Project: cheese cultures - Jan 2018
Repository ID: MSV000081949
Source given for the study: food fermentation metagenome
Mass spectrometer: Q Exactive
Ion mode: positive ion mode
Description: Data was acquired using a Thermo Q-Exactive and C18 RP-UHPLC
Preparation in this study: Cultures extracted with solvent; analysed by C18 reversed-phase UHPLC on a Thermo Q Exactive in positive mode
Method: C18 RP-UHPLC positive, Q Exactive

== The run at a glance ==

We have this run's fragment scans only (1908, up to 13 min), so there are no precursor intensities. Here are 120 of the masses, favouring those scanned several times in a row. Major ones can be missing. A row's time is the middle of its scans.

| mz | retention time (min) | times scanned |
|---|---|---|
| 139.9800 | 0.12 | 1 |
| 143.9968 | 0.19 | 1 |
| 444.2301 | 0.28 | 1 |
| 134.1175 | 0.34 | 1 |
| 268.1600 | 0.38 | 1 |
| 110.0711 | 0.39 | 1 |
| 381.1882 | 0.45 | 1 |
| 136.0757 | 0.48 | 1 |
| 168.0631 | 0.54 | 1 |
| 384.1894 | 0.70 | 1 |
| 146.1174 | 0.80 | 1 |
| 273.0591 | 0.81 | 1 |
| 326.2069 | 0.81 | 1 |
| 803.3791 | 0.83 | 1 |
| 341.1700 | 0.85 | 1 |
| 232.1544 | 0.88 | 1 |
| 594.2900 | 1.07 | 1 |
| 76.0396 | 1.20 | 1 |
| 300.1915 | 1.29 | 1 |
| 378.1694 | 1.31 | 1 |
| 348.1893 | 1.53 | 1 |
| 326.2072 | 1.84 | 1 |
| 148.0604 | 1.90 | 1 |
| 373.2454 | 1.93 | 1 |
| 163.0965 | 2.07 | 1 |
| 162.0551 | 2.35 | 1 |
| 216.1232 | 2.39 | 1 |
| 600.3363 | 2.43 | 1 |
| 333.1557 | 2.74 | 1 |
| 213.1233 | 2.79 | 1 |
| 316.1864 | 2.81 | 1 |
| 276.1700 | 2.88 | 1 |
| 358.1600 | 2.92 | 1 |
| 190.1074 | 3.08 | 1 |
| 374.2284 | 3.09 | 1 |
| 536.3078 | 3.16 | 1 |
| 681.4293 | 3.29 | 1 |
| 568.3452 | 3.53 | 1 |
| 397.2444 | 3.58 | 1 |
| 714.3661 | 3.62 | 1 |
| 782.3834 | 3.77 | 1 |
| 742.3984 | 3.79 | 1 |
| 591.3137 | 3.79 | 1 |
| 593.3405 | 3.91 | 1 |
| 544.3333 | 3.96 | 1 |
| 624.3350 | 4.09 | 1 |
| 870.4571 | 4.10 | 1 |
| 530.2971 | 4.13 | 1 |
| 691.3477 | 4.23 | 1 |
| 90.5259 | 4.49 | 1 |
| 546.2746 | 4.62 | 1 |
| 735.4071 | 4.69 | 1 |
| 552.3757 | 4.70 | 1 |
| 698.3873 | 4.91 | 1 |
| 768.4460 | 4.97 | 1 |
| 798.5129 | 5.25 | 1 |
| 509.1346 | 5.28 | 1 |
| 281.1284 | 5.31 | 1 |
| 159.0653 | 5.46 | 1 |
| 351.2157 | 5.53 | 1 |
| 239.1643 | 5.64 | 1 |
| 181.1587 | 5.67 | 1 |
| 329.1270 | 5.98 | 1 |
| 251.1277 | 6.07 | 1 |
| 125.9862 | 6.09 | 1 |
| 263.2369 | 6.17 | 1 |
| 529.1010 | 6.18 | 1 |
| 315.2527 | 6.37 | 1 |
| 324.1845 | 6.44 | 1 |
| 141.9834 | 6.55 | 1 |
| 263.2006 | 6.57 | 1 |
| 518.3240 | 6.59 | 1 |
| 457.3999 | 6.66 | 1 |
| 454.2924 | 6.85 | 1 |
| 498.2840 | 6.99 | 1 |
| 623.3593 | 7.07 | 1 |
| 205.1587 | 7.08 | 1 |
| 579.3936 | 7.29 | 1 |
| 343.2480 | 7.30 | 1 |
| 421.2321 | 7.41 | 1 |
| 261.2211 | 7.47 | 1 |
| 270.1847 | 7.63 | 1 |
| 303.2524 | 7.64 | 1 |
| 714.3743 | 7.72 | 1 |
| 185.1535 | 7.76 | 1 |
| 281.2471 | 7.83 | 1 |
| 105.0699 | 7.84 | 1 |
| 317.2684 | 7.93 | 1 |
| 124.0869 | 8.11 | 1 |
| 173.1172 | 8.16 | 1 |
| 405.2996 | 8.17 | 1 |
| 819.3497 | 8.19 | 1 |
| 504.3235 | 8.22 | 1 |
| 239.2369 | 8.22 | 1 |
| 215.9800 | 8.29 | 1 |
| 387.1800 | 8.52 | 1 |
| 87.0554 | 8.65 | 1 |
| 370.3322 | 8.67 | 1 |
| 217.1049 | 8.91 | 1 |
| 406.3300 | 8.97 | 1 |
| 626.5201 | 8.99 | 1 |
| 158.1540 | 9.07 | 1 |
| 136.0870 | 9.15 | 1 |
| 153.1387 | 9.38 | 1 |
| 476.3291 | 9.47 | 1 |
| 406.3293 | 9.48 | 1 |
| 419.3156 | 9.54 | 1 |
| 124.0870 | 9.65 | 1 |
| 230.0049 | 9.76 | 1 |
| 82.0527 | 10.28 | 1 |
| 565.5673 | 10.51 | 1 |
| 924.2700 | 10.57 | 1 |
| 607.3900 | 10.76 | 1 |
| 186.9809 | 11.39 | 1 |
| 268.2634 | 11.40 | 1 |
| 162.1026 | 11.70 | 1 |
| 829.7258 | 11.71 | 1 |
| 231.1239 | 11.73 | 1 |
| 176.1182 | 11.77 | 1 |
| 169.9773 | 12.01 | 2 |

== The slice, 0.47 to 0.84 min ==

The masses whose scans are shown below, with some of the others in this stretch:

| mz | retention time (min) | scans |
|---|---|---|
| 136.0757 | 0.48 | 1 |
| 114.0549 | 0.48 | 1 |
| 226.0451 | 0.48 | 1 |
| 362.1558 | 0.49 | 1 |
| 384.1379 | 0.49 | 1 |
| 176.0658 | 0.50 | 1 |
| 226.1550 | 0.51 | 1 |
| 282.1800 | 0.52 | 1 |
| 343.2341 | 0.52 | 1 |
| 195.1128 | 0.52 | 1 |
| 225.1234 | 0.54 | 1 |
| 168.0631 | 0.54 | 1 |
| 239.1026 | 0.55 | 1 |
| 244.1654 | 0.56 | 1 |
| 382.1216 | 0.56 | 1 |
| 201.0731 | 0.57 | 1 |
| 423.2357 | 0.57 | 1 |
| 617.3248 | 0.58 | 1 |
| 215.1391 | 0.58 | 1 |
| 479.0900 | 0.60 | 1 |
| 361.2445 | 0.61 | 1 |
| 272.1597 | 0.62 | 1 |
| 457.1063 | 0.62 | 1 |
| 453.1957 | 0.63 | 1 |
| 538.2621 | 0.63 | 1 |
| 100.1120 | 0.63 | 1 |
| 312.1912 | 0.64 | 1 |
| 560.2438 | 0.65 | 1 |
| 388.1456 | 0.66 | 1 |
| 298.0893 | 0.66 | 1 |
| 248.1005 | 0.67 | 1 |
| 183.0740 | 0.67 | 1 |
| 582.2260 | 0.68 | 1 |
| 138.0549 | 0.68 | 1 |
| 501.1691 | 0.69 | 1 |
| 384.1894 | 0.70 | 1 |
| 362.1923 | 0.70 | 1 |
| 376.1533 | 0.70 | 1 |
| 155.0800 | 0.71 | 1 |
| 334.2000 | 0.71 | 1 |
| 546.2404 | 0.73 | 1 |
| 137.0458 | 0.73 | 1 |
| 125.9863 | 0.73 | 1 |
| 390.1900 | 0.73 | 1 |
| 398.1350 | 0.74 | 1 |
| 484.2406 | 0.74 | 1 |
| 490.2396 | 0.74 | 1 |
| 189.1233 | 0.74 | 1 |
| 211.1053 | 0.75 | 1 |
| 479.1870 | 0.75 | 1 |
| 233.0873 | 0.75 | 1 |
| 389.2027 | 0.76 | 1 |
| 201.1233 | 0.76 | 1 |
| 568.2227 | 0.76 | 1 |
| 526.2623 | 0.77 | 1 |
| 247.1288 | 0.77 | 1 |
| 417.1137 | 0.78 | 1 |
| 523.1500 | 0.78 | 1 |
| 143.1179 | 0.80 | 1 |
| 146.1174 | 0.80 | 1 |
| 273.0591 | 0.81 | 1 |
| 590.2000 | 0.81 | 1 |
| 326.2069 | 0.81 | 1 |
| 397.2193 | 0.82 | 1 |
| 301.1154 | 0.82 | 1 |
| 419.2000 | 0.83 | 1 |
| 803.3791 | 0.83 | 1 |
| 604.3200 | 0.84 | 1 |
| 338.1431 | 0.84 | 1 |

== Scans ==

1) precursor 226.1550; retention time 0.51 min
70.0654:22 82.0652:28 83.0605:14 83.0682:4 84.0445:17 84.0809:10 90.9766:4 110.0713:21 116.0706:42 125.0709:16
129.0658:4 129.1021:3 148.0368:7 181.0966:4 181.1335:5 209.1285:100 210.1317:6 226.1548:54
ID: Ion formula C11H20N3O2+; adduct and structure open.
Fragment ions:
70.0654 = C4H8N+ loss of C7H12N2O2
82.0652 = C5H8N+ loss of C6H12N2O2
83.0605 = C4H7N2+ loss of C7H13NO2
84.0445 = C4H6NO+ loss of C7H14N2O
84.0809 = C5H10N+ loss of C6H10N2O2
110.0713 = C5H8N3+ loss of C6H12O2
116.0706 = C5H10NO2+ loss of C6H10N2
125.0709 = C6H9N2O+ loss of C5H11NO
129.0658 = C5H9N2O2+ loss of C6H11N
181.1335 = C10H17N2O+ loss of CH3NO
209.1285 = C11H17N2O2+ loss of NH3
226.1548 = C11H20N3O2+ precursor

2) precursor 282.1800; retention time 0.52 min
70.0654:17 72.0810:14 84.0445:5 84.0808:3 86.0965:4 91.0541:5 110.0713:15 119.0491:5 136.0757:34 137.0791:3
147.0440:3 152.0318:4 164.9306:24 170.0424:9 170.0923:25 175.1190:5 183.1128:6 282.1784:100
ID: By mass alone: 170.0923 C7H12N3O2+, 136.0757 C8H10NO+, 110.0713 C5H8N3+, 91.0541 C7H7+, 86.0965 C5H12N+, 84.0808 C5H10N+, 84.0445 C4H6NO+, 72.0810 C4H10N+, 70.0654 C4H8N+.

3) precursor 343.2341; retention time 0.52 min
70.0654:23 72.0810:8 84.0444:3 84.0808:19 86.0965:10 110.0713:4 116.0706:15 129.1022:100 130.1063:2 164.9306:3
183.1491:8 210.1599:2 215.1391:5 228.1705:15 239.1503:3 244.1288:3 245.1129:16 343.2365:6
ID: Tentatively Lys-Val-Pro, CC(C)C(NC(=O)C(N)CCCCN)C(=O)N1CCCC1C(=O)O or a related isomer (C16H30N4O4, [M+H]+). Class: Carboxylic acids and derivatives.
Fragment ions:
70.0654 = C4H8N+
72.0810 = C4H10N+
84.0808 = C5H10N+
86.0965 = C5H12N+
110.0713 = C5H8N3+
116.0706 = C5H10NO2+
129.1022 = C6H13N2O+
183.1491 = C10H19N2O+ loss of C6H12N2O3
215.1391 = C10H19N2O3+ loss of C6H12N2O
228.1705 = C11H22N3O2+ loss of C5H9NO2
343.2365 = C16H31N4O4+ precursor

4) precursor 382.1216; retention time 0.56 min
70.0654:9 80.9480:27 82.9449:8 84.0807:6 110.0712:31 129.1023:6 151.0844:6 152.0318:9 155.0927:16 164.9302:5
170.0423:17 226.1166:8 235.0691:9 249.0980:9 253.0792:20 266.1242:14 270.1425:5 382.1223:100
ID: Best ion formula, uncertain: C14H21N3NaO8+.
Fragment ions:
70.0654 = C4H8N+
84.0807 = C5H10N+
110.0712 = C5H8N3+
129.1023 = C6H13N2O+
151.0844 = C6H12N2NaO+
152.0318 = C5H7NNaO3+
170.0423 = C5H9NNaO4+
226.1166 = C8H17N3NaO3+ loss of C6H4O5
235.0691 = C9H12N2NaO4+ loss of C5H9NO4
249.0980 = C11H16NNaO4+•
253.0792 = C9H14N2NaO5+ loss of C5H7NO3
266.1242 = C10H20NO7+ loss of C4HN2NaO
382.1223 = C14H21N3NaO8+ precursor

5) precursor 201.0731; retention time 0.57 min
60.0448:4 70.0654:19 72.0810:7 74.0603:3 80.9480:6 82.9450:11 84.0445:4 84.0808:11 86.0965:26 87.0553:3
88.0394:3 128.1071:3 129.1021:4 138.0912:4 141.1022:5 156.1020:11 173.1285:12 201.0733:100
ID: By mass alone: 84.0445 C4H6NO+, 70.0654 C4H8N+, 60.0448 C2H6NO+.

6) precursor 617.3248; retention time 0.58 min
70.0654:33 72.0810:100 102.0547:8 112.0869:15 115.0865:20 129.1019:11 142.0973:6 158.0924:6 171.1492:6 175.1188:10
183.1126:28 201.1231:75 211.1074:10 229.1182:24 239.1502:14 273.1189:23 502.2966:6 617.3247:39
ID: Ranked ion formulas (unconfirmed): C25H45N8O10+ 0.20. By mass alone: 171.1492 C9H19N2O+, 158.0924 C6H12N3O2+, 142.0973 C6H12N3O+, 129.1019 C6H13N2O+, 115.0865 C5H11N2O+, 112.0869 C5H10N3+, 102.0547 C4H8NO2+, 72.0810 C4H10N+, 70.0654 C4H8N+.

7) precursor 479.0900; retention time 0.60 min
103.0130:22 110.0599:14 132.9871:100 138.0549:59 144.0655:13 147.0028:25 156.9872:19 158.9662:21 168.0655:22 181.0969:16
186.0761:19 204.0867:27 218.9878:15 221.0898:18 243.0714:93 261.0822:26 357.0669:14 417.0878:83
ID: By mass alone: 168.0655 C8H10NO3+, 144.0655 C6H10NO3+, 138.0549 C7H8NO2+, 110.0599 C6H8NO+.

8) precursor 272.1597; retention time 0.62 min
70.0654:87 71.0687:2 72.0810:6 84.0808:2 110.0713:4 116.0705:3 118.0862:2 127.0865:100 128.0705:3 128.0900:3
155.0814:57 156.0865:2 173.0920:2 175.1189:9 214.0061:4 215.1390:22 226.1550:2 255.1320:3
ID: Tentatively Gly-Pro-Val, CC(C)C(NC(=O)C1CCCN1C(=O)CN)C(=O)O or a related isomer (C12H21N3O4, [M+H]+). Class: Polypeptides.
Fragment ions:
70.0654 = C4H8N+
72.0810 = C4H10N+
127.0865 = C6H11N2O+ loss of C6H11NO3
155.0814 = C7H11N2O2+ loss of C5H11NO2
215.1390 = C10H19N2O3+ loss of C2H3NO

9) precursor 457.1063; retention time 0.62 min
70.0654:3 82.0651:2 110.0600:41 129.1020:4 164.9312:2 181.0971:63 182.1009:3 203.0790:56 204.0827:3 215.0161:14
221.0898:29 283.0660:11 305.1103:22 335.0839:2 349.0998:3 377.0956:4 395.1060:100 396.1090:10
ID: Ranked ion formulas (unconfirmed): C16H22N2NaO12+ 0.53; C22H21N2O7S+ 0.47. If right, neutral C16H22N2O12, [M+Na]+. Assuming C16H22N2NaO12+: fragment formulas: 395.1060 C15H20N2NaO9+, 377.0956 C15H18N2NaO8+, 305.1103 C13H18N2NaO5+, 283.0660 C9H15O10+, 221.0898 C9H14N2NaO3+, 215.0161 C6H8NaO7+, 203.0790 C9H12N2NaO2+, 181.0971 C9H13N2O2+, 110.0600 C6H8NO+.

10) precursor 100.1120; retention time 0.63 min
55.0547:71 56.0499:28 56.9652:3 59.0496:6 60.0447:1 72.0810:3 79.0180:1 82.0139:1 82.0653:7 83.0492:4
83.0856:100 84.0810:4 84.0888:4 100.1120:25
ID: Likely Cyclohexylamine, NC1CCCCC1 (C6H13N, [M+H]+). Class: Organonitrogen compounds.
Ranked candidates for C6H13N [M+H]+:
0.79 Cyclohexylamine, NC1CCCCC1
0.21 other
Fragment ions:
55.0547 = C4H7+ loss of C2H7N
56.0499 = C3H6N+ loss of C3H8
83.0856 = C6H11+ loss of NH3
100.1120 = C6H14N+ precursor

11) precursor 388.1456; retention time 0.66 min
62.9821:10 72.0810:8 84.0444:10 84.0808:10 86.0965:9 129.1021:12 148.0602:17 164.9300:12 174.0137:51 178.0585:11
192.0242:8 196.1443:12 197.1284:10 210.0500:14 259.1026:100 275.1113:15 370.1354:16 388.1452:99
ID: Ranked ion formulas (unconfirmed): C17H27ClN3O3S+ 0.15; C16H27N3O4PS+ 0.08. Losses from the precursor: H2O to 370.1354, C5H7NO3 to 259.1026. By mass alone: 129.1021 C6H13N2O+, 86.0965 C5H12N+, 84.0808 C5H10N+, 84.0444 C4H6NO+, 72.0810 C4H10N+.

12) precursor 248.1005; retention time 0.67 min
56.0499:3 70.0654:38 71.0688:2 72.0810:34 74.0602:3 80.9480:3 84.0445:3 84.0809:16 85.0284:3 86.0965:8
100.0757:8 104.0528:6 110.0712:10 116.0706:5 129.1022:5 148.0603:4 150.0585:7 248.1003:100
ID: Ion C10H15N3NaO3+, likely [M+Na]+ of C10H15N3O3; structure open. Class: Carboxylic acids and derivatives. Another ion of the same compound would help confirm this.
Fragment ions:
56.0499 = C3H6N+ loss of C7H9N2NaO3
70.0654 = C4H8N+ loss of C6H7N2NaO3
72.0810 = C4H10N+ loss of C6H5N2NaO3
74.0602 = C3H8NO+ loss of C7H7N2NaO2
84.0445 = C4H6NO+ loss of C6H9N2NaO2
84.0809 = C5H10N+ loss of C5H5N2NaO3
85.0284 = C4H5O2+ loss of C6H10N3NaO
86.0965 = C5H12N+ loss of C5H3N2NaO3
100.0757 = C5H10NO+ loss of C5H5N2NaO2
110.0712 = C5H8N3+ loss of C5H7NaO3
116.0706 = C5H10NO2+ loss of C5H5N2NaO
129.1022 = C6H13N2O+ loss of C4H2NNaO2
248.1003 = C10H15N3NaO3+ precursor

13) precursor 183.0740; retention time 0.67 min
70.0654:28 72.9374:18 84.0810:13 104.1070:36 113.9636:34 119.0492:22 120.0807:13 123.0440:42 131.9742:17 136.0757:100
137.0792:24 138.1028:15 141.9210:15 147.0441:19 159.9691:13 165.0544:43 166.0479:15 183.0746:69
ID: Losses from the precursor: NH3 to 166.0479. By mass alone: 84.0810 C5H10N+, 70.0654 C4H8N+.

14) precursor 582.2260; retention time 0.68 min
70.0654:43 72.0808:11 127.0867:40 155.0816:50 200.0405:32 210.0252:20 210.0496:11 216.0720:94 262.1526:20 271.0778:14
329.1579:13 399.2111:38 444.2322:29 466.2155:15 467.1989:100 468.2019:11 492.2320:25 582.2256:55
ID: Ranked ion formulas (unconfirmed): C30H36N3O7S+ 0.26. By mass alone: 155.0816 C7H11N2O2+, 127.0867 C6H11N2O+, 72.0808 C4H10N+, 70.0654 C4H8N+.

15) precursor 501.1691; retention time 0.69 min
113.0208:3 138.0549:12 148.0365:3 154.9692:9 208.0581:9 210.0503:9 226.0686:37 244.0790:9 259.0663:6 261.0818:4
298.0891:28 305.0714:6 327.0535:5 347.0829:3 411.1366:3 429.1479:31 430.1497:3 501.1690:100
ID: Tentatively (NAG)(anNAM)-None, CC(=O)NC1C(OC2C3COC(O3)C(NC(C)=O)C2OC(C)C(=O)O)OC(CO)C(O)C1O or a related isomer (C19H30N2O12, [M+Na]+).
Ranked candidates for C19H30N2O12 [M+Na]+:
0.38 (NAG)(anNAM)-None, CC(=O)NC1C(OC2C3COC(O3)C(NC(C)=O)C2OC(C)C(=O)O)OC(CO)C(O)C1O
0.62 other
Fragment ions:
113.0208 = C3H6NaO3+
138.0549 = C7H8NO2+
148.0365 = C6H7NNaO2+
154.9692 = C2N2NaO5+
208.0581 = C8H11NNaO4+
226.0686 = C8H13NNaO5+
244.0790 = C8H15NNaO6+
259.0663 = C7H15O10+
261.0818 = C7H17O10+
298.0891 = C11H17NNaO7+
305.0714 = C8H17O12+ loss of C11H13N2Na
327.0535 = C8H16NaO12+ loss of C11H14N2
411.1366 = C16H24N2NaO9+ loss of C3H6O3
429.1479 = C16H26N2NaO10+ loss of C3H4O2
501.1690 = C19H30N2NaO12+ precursor

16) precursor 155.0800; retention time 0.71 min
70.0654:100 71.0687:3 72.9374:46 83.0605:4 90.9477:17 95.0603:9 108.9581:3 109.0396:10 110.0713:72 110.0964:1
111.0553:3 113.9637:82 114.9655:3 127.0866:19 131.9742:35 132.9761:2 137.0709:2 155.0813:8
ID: Ion C7H11N2O2+, likely [M+H]+ of C7H10N2O2; structure open.

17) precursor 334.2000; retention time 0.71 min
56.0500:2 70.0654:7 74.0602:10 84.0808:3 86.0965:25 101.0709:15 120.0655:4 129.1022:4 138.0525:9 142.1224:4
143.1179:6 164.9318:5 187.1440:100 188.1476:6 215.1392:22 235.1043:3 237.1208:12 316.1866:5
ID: Best ion formula, uncertain: C14H28N3O6+.
Ranked candidates for C14H27N3O6 [M+H]+:
0.07 Thr-Ile-Thr, CCC(C)C(NC(=O)C(N)C(C)O)C(=O)NC(C(=O)O)C(C)O
0.04 Thr-Leu-Thr, CC(C)CC(NC(=O)C(N)C(C)O)C(=O)NC(C(=O)O)C(C)O
0.89 other
Fragment ions:
70.0654 = C4H8N+
74.0602 = C3H8NO+
86.0965 = C5H12N+
101.0709 = C4H9N2O+
129.1022 = C6H13N2O+
143.1179 = C7H15N2O+ loss of C7H13NO5
187.1440 = C9H19N2O2+ loss of C5H9NO4
215.1392 = C10H19N2O3+ loss of C4H9NO3
316.1866 = C14H26N3O5+ loss of H2O

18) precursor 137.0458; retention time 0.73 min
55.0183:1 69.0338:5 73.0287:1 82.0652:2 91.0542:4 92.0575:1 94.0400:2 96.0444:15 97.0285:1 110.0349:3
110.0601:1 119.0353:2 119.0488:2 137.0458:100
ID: Ion C5H5N4O+, likely [M+H]+ of C5H4N4O; structure open.

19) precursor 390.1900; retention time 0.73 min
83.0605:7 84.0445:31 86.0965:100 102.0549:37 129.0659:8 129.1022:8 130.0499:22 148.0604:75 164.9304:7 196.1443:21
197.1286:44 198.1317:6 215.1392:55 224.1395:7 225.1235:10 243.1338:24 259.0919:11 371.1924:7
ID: By mass alone: 148.0604 C5H10NO4+, 130.0499 C5H8NO3+, 129.1022 C6H13N2O+, 129.0659 C5H9N2O2+, 102.0549 C4H8NO2+, 86.0965 C5H12N+, 84.0445 C4H6NO+, 83.0605 C4H7N2+.

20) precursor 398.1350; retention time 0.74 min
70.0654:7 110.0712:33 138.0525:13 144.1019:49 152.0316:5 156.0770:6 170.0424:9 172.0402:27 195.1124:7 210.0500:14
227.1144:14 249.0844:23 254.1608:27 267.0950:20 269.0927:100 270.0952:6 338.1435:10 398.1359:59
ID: Tentatively Glu-Pro-Met, CSCCC(NC(=O)C1CCCN1C(=O)C(N)CCC(=O)O)C(=O)O or a related isomer (C15H25N3O6S, [M+Na]+).
Fragment ions:
70.0654 = C4H8N+
110.0712 = C5H8N3+
138.0525 = C5H9NNaO2+
144.1019 = C7H14NO2+
152.0316 = C5H7NNaO3+
156.0770 = C6H10N3O2+
170.0424 = C5H9NNaO4+
195.1124 = C10H15N2O2+
227.1144 = C11H17NO4+•
249.0844 = C10H14N2NaO4+ loss of C5H11NO2S
267.0950 = C10H16N2NaO5+ loss of C5H9NOS
269.0927 = C10H18N2NaO3S+ loss of C5H7NO3
338.1435 = C14H23N2NaO6+•
398.1359 = C15H25N3NaO6S+ precursor

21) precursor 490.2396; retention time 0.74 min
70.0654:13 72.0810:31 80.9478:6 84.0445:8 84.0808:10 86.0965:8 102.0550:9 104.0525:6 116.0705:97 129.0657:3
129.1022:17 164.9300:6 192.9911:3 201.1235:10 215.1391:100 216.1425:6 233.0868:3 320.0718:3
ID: Best ion formula, uncertain: C21H36N3O10+. Class: Carboxylic acids and derivatives. This scan alone may not settle the call.
Fragment ions:
70.0654 = C4H8N+
72.0810 = C4H10N+
84.0445 = C4H6NO+
84.0808 = C5H10N+
86.0965 = C5H12N+
102.0550 = C4H8NO2+
116.0705 = C5H10NO2+
129.1022 = C6H13N2O+
201.1235 = C9H17N2O3+
215.1391 = C10H19N2O3+

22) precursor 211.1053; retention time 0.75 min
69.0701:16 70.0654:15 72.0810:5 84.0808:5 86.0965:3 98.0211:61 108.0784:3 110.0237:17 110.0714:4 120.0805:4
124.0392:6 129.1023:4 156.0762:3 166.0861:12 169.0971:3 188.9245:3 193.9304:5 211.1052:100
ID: Tentatively Gly-Ile, CCC(C)C(NC(=O)CN)C(=O)O or a related isomer (C8H16N2O3, [M+Na]+). Class: Carboxylic acids and derivatives. Another ion of the same compound would help confirm this.
Fragment ions:
69.0701 = C5H9+ loss of C3H7N2NaO3
70.0654 = C4H8N+ loss of C4H8NNaO3
72.0810 = C4H10N+ loss of C4H6NNaO3
84.0808 = C5H10N+ loss of C3H6NNaO3
86.0965 = C5H12N+ loss of C3H4NNaO3
98.0211 = C2H5NNaO2+ loss of C6H11NO
108.0784 = C5H11NNa+ loss of C3H5NO3
110.0237 = C5H4NO2+
120.0805 = C8H10N+
124.0392 = C6H6NO2+
129.1023 = C6H13N2O+ loss of C2H3NaO2
169.0971 = C8H13N2O2+
211.1052 = C8H16N2NaO3+ precursor

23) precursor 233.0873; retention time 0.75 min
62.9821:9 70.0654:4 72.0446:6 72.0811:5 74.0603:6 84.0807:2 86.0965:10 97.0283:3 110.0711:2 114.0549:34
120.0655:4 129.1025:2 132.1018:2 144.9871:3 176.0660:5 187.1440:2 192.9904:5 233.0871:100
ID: Elutes with scan 22, and together they fit one molecule, C8H16N2O3, as [M+Na]+ there and [M+2Na-H]+ here. Without that clue: By mass alone: 120.0655 C4H10NO3+, 74.0603 C3H8NO+, 72.0446 C3H6NO+.

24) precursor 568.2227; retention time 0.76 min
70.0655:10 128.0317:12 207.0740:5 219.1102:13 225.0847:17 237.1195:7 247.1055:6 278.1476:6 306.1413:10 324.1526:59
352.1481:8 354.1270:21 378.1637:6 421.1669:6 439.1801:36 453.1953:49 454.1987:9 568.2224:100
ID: Ion C22H35N5NaO11+, likely [M+Na]+ of C22H35N5O11; structure open. Class: Polypeptides.
Ranked candidates for C22H35N5O11 [M+Na]+:
0.12 CC(C)C(NC(=O)C(N)CC(=O)O)C(=O)N1CCCC1C(=O)NC(CO)C(=O)NC(CCC(=O)O)C(=O)O (in silico)
0.88 other
Fragment ions:
70.0655 = C4H8N+
128.0317 = C3H7NNaO3+
207.0740 = C8H12N2NaO3+
219.1102 = C10H16N2NaO2+
225.0847 = C8H14N2NaO4+
237.1195 = C7H17N4O5+
247.1055 = C11H16N2NaO3+
278.1476 = C12H21N3NaO3+
352.1481 = C14H23N3NaO6+
378.1637 = C16H25N3NaO6+ loss of C6H10N2O5
421.1669 = C16H30NaO11+ loss of C6H5N5
439.1801 = C17H28N4NaO8+ loss of C5H7NO3
453.1953 = C18H30N4NaO8+ loss of C4H5NO3
568.2224 = C22H35N5NaO11+ precursor

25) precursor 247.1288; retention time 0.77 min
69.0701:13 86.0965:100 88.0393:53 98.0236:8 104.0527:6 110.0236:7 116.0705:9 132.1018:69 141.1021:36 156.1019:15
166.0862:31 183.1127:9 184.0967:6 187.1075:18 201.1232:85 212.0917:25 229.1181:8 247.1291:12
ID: Ion C10H19N2O5+, likely [M+H]+ of C10H18N2O5; structure open. Class: Carboxylic acids and derivatives.
Fragment ions:
69.0701 = C5H9+ loss of C5H10N2O5
86.0965 = C5H12N+ loss of C5H7NO5
88.0393 = C3H6NO2+ loss of C7H13NO3
98.0236 = C4H4NO2+ loss of C6H15NO3
110.0236 = C5H4NO2+
116.0705 = C5H10NO2+ loss of C5H9NO3
132.1018 = C6H14NO2+ loss of C4H5NO3
141.1021 = C7H13N2O+ loss of C3H6O4
156.1019 = C8H14NO2+ loss of C2H5NO3
166.0862 = C9H12NO2+
183.1127 = C9H15N2O2+ loss of CH2O2 + H2O
184.0967 = C9H14NO3+ loss of CH5NO2
187.1075 = C8H15N2O3+ loss of C2H4O2
201.1232 = C9H17N2O3+ loss of CH2O2
212.0917 = C10H14NO4+ loss of H2O + NH3
229.1181 = C10H17N2O4+ loss of H2O
247.1291 = C10H19N2O5+ precursor

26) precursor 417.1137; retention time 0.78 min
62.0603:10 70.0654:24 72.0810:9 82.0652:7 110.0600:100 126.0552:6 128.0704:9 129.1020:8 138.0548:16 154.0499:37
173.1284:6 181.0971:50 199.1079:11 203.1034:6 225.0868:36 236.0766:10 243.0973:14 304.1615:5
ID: Ranked ion formulas (unconfirmed): C16H21N2O11+ 0.88. If right, neutral C16H20N2O11, [M+H]+. Assuming C16H21N2O11+: assigned product ions: 243.0973 C10H15N2O5+, 236.0766 C8H14NO7+, 225.0868 C10H13N2O4+, 203.1034 C8H15N2O4+, 199.1079 C9H15N2O3+, 181.0971 C9H13N2O2+, 173.1284 C8H17N2O2+, 154.0499 C7H8NO3+, 138.0548 C7H8NO2+, 129.1020 C6H13N2O+, 128.0704 C6H10NO2+, 126.0552 C6H8NO2+, 110.0600 C6H8NO+, 82.0652 C5H8N+, 72.0810 C4H10N+, 70.0654 C4H8N+, 62.0603 C2H8NO+.

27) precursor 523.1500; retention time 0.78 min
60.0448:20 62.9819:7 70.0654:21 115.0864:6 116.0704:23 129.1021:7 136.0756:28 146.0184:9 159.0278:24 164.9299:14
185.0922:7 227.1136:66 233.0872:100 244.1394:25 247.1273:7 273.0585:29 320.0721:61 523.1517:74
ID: Losses from the precursor: C8H13NO5 to 320.0721. By mass alone: 136.0756 C8H10NO+, 129.1021 C6H13N2O+, 116.0704 C5H10NO2+, 115.0864 C5H11N2O+, 70.0654 C4H8N+, 60.0448 C2H6NO+.

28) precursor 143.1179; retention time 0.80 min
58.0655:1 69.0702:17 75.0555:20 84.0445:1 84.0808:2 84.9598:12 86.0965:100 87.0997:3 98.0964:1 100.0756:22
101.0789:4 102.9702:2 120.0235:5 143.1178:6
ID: Ion C7H15N2O+, likely [M+H]+ of C7H14N2O; structure open. Class: Carboxylic acids and derivatives.
Fragment ions:
69.0702 = C5H9+ loss of C2H6N2O
75.0555 = C2H7N2O+ loss of C5H8
86.0965 = C5H12N+ loss of C2H3NO
100.0756 = C5H10NO+ loss of C2H5N
143.1178 = C7H15N2O+ precursor

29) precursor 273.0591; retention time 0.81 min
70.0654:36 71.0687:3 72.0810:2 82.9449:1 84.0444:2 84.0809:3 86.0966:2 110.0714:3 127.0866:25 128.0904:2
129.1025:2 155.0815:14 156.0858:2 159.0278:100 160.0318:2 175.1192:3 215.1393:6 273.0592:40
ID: Ion C10H10N4NaO4+, likely [M+Na]+ of C10H10N4O4; structure open.
Ranked candidates for C10H10N4O4 [M+Na]+:
0.10 O=c1[nH]cnc2c1ncn2C1OC(CO)C2OC21
0.04 O=c1[nH]cnc2c1ncn2C1OC(CO)=CC1O
0.03 O=c1[nH]cnc2c1ncn2C1C=C(O)C(CO)O1 (in silico)
0.83 other
Fragment ions:
70.0654 = C4H8N+
159.0278 = C5H4N4NaO+ loss of C5H6O3
273.0592 = C10H10N4NaO4+ precursor

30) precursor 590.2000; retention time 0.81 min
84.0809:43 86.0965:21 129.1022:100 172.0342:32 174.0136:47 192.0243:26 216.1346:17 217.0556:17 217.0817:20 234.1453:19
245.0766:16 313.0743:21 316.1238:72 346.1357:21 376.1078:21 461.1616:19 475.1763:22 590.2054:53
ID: By mass alone: 129.1022 C6H13N2O+, 86.0965 C5H12N+, 84.0809 C5H10N+.

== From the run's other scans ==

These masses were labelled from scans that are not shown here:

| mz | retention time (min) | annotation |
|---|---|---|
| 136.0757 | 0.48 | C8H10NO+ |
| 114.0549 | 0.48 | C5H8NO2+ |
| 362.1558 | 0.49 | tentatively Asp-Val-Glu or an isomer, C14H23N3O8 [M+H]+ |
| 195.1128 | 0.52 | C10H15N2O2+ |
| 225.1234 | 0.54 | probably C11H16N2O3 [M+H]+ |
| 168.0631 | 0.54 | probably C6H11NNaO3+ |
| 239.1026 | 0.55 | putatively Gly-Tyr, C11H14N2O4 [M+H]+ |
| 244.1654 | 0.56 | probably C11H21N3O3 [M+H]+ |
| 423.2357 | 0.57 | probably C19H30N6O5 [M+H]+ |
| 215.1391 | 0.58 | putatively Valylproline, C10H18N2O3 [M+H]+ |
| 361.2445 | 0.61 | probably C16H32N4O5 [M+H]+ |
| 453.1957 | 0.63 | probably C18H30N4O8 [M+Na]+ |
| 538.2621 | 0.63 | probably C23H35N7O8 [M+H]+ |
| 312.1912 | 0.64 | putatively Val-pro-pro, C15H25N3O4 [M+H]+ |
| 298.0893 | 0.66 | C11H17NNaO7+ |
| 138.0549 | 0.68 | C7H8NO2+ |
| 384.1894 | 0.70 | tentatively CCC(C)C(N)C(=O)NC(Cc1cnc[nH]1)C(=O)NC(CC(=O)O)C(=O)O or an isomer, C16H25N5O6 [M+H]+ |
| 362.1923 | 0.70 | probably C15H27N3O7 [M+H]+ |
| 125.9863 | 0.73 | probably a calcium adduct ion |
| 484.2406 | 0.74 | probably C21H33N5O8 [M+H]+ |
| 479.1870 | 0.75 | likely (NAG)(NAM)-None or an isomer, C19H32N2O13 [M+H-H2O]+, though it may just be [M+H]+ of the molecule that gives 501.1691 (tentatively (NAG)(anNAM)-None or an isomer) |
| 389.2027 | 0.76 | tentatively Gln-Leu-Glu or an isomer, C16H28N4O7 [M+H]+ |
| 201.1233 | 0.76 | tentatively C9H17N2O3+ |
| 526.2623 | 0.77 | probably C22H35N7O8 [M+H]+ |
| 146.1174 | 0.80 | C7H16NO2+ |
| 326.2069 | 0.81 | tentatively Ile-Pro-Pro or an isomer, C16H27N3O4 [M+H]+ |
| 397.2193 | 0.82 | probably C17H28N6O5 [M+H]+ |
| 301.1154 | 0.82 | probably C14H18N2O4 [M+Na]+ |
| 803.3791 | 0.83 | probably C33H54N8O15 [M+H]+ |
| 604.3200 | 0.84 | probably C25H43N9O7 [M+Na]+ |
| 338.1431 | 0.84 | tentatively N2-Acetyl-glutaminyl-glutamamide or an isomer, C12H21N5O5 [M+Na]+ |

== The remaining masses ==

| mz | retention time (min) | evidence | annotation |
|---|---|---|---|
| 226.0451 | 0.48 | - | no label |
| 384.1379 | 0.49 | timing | probably [M+Na]+ of the molecule that gives 362.1558 (tentatively Asp-Val-Glu or an isomer) |
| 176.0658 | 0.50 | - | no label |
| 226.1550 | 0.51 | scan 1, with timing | probably [M+H-H2O]+ of the molecule that gives 244.1654 (C11H21N3O3) |
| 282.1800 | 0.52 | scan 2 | no label |
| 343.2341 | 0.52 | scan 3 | tentatively Lys-Val-Pro or an isomer, C16H30N4O4 [M+H]+ |
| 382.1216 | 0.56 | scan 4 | tentatively C14H21N3NaO8+ |
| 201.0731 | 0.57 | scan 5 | no label |
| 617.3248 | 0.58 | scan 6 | no label |
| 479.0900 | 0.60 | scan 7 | no label |
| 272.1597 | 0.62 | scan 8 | tentatively Gly-Pro-Val or an isomer, C12H21N3O4 [M+H]+ |
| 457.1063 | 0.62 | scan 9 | no label |
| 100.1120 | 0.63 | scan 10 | likely Cyclohexylamine, C6H13N [M+H]+, usually a lab contaminant |
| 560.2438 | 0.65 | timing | probably [M+Na]+ of the molecule that gives 538.2621 (C23H35N7O8) |
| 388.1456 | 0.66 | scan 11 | no label |
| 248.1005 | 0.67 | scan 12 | probably C10H15N3O3 [M+Na]+ |
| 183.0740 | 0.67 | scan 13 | no label |
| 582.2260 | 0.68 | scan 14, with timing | probably [M+2Na-H]+ of the molecule that gives 538.2621 (C23H35N7O8) |
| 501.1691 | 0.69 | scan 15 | tentatively (NAG)(anNAM)-None or an isomer, C19H30N2O12 [M+Na]+ |
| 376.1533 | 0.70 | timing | probably [M+H]+ of the molecule that gives 398.1350 (tentatively Glu-Pro-Met or an isomer) |
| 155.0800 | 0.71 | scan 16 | probably C7H10N2O2 [M+H]+ |
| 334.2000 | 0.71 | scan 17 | tentatively C14H28N3O6+ |
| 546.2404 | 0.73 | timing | probably [M+H]+ of the molecule that gives 568.2227 (C22H35N5O11) |
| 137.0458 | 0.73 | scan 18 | probably C5H4N4O [M+H]+ |
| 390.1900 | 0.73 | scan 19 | no label |
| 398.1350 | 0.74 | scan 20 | tentatively Glu-Pro-Met or an isomer, C15H25N3O6S [M+Na]+ |
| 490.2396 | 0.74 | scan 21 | tentatively C21H36N3O10+ |
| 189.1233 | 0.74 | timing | probably [M+H]+ of the molecule that gives 211.1053 (tentatively Gly-Ile or an isomer) |
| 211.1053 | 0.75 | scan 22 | tentatively Gly-Ile or an isomer, C8H16N2O3 [M+Na]+ |
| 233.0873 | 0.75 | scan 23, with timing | probably [M+2Na-H]+ of the molecule that gives 211.1053 (tentatively Gly-Ile or an isomer) |
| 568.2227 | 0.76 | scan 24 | probably C22H35N5O11 [M+Na]+ |
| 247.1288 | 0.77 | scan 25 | probably C10H18N2O5 [M+H]+ |
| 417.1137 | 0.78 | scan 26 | no label |
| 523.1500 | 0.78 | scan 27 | no label |
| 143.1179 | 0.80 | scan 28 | probably C7H14N2O [M+H]+ |
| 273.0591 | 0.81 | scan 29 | probably C10H10N4O4 [M+Na]+ |
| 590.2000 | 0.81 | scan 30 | no label |
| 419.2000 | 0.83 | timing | probably [M+Na]+ of the molecule that gives 397.2193 (C17H28N6O5) |

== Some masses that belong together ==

- At 0.49 min, 2 masses probably come from one molecule, tentatively Asp-Val-Glu or an isomer (C14H23N3O8): 362.1558 [M+H]+ and 384.1379 [M+Na]+.
- At 0.56 min, 2 masses probably come from one molecule, C11H21N3O3: 244.1654 [M+H]+ and 226.1550 [M+H-H2O]+.
- At 0.63 min, 3 masses probably come from one molecule, C23H35N7O8: 538.2621 [M+H]+, 560.2438 [M+Na]+ and 582.2260 [M+2Na-H]+.
- At 0.74 min, 2 masses probably come from one molecule, tentatively Glu-Pro-Met or an isomer (C15H25N3O6S): 398.1350 [M+Na]+ and 376.1533 [M+H]+.
- At 0.75 min, 3 masses probably come from one molecule, tentatively Gly-Ile or an isomer (C8H16N2O3): 211.1053 [M+Na]+, 189.1233 [M+H]+ and 233.0873 [M+2Na-H]+.
- At 0.76 min, 2 masses probably come from one molecule, C22H35N5O11: 568.2227 [M+Na]+ and 546.2404 [M+H]+.
- At 0.82 min, 2 masses probably come from one molecule, C17H28N6O5: 397.2193 [M+H]+ and 419.2000 [M+Na]+.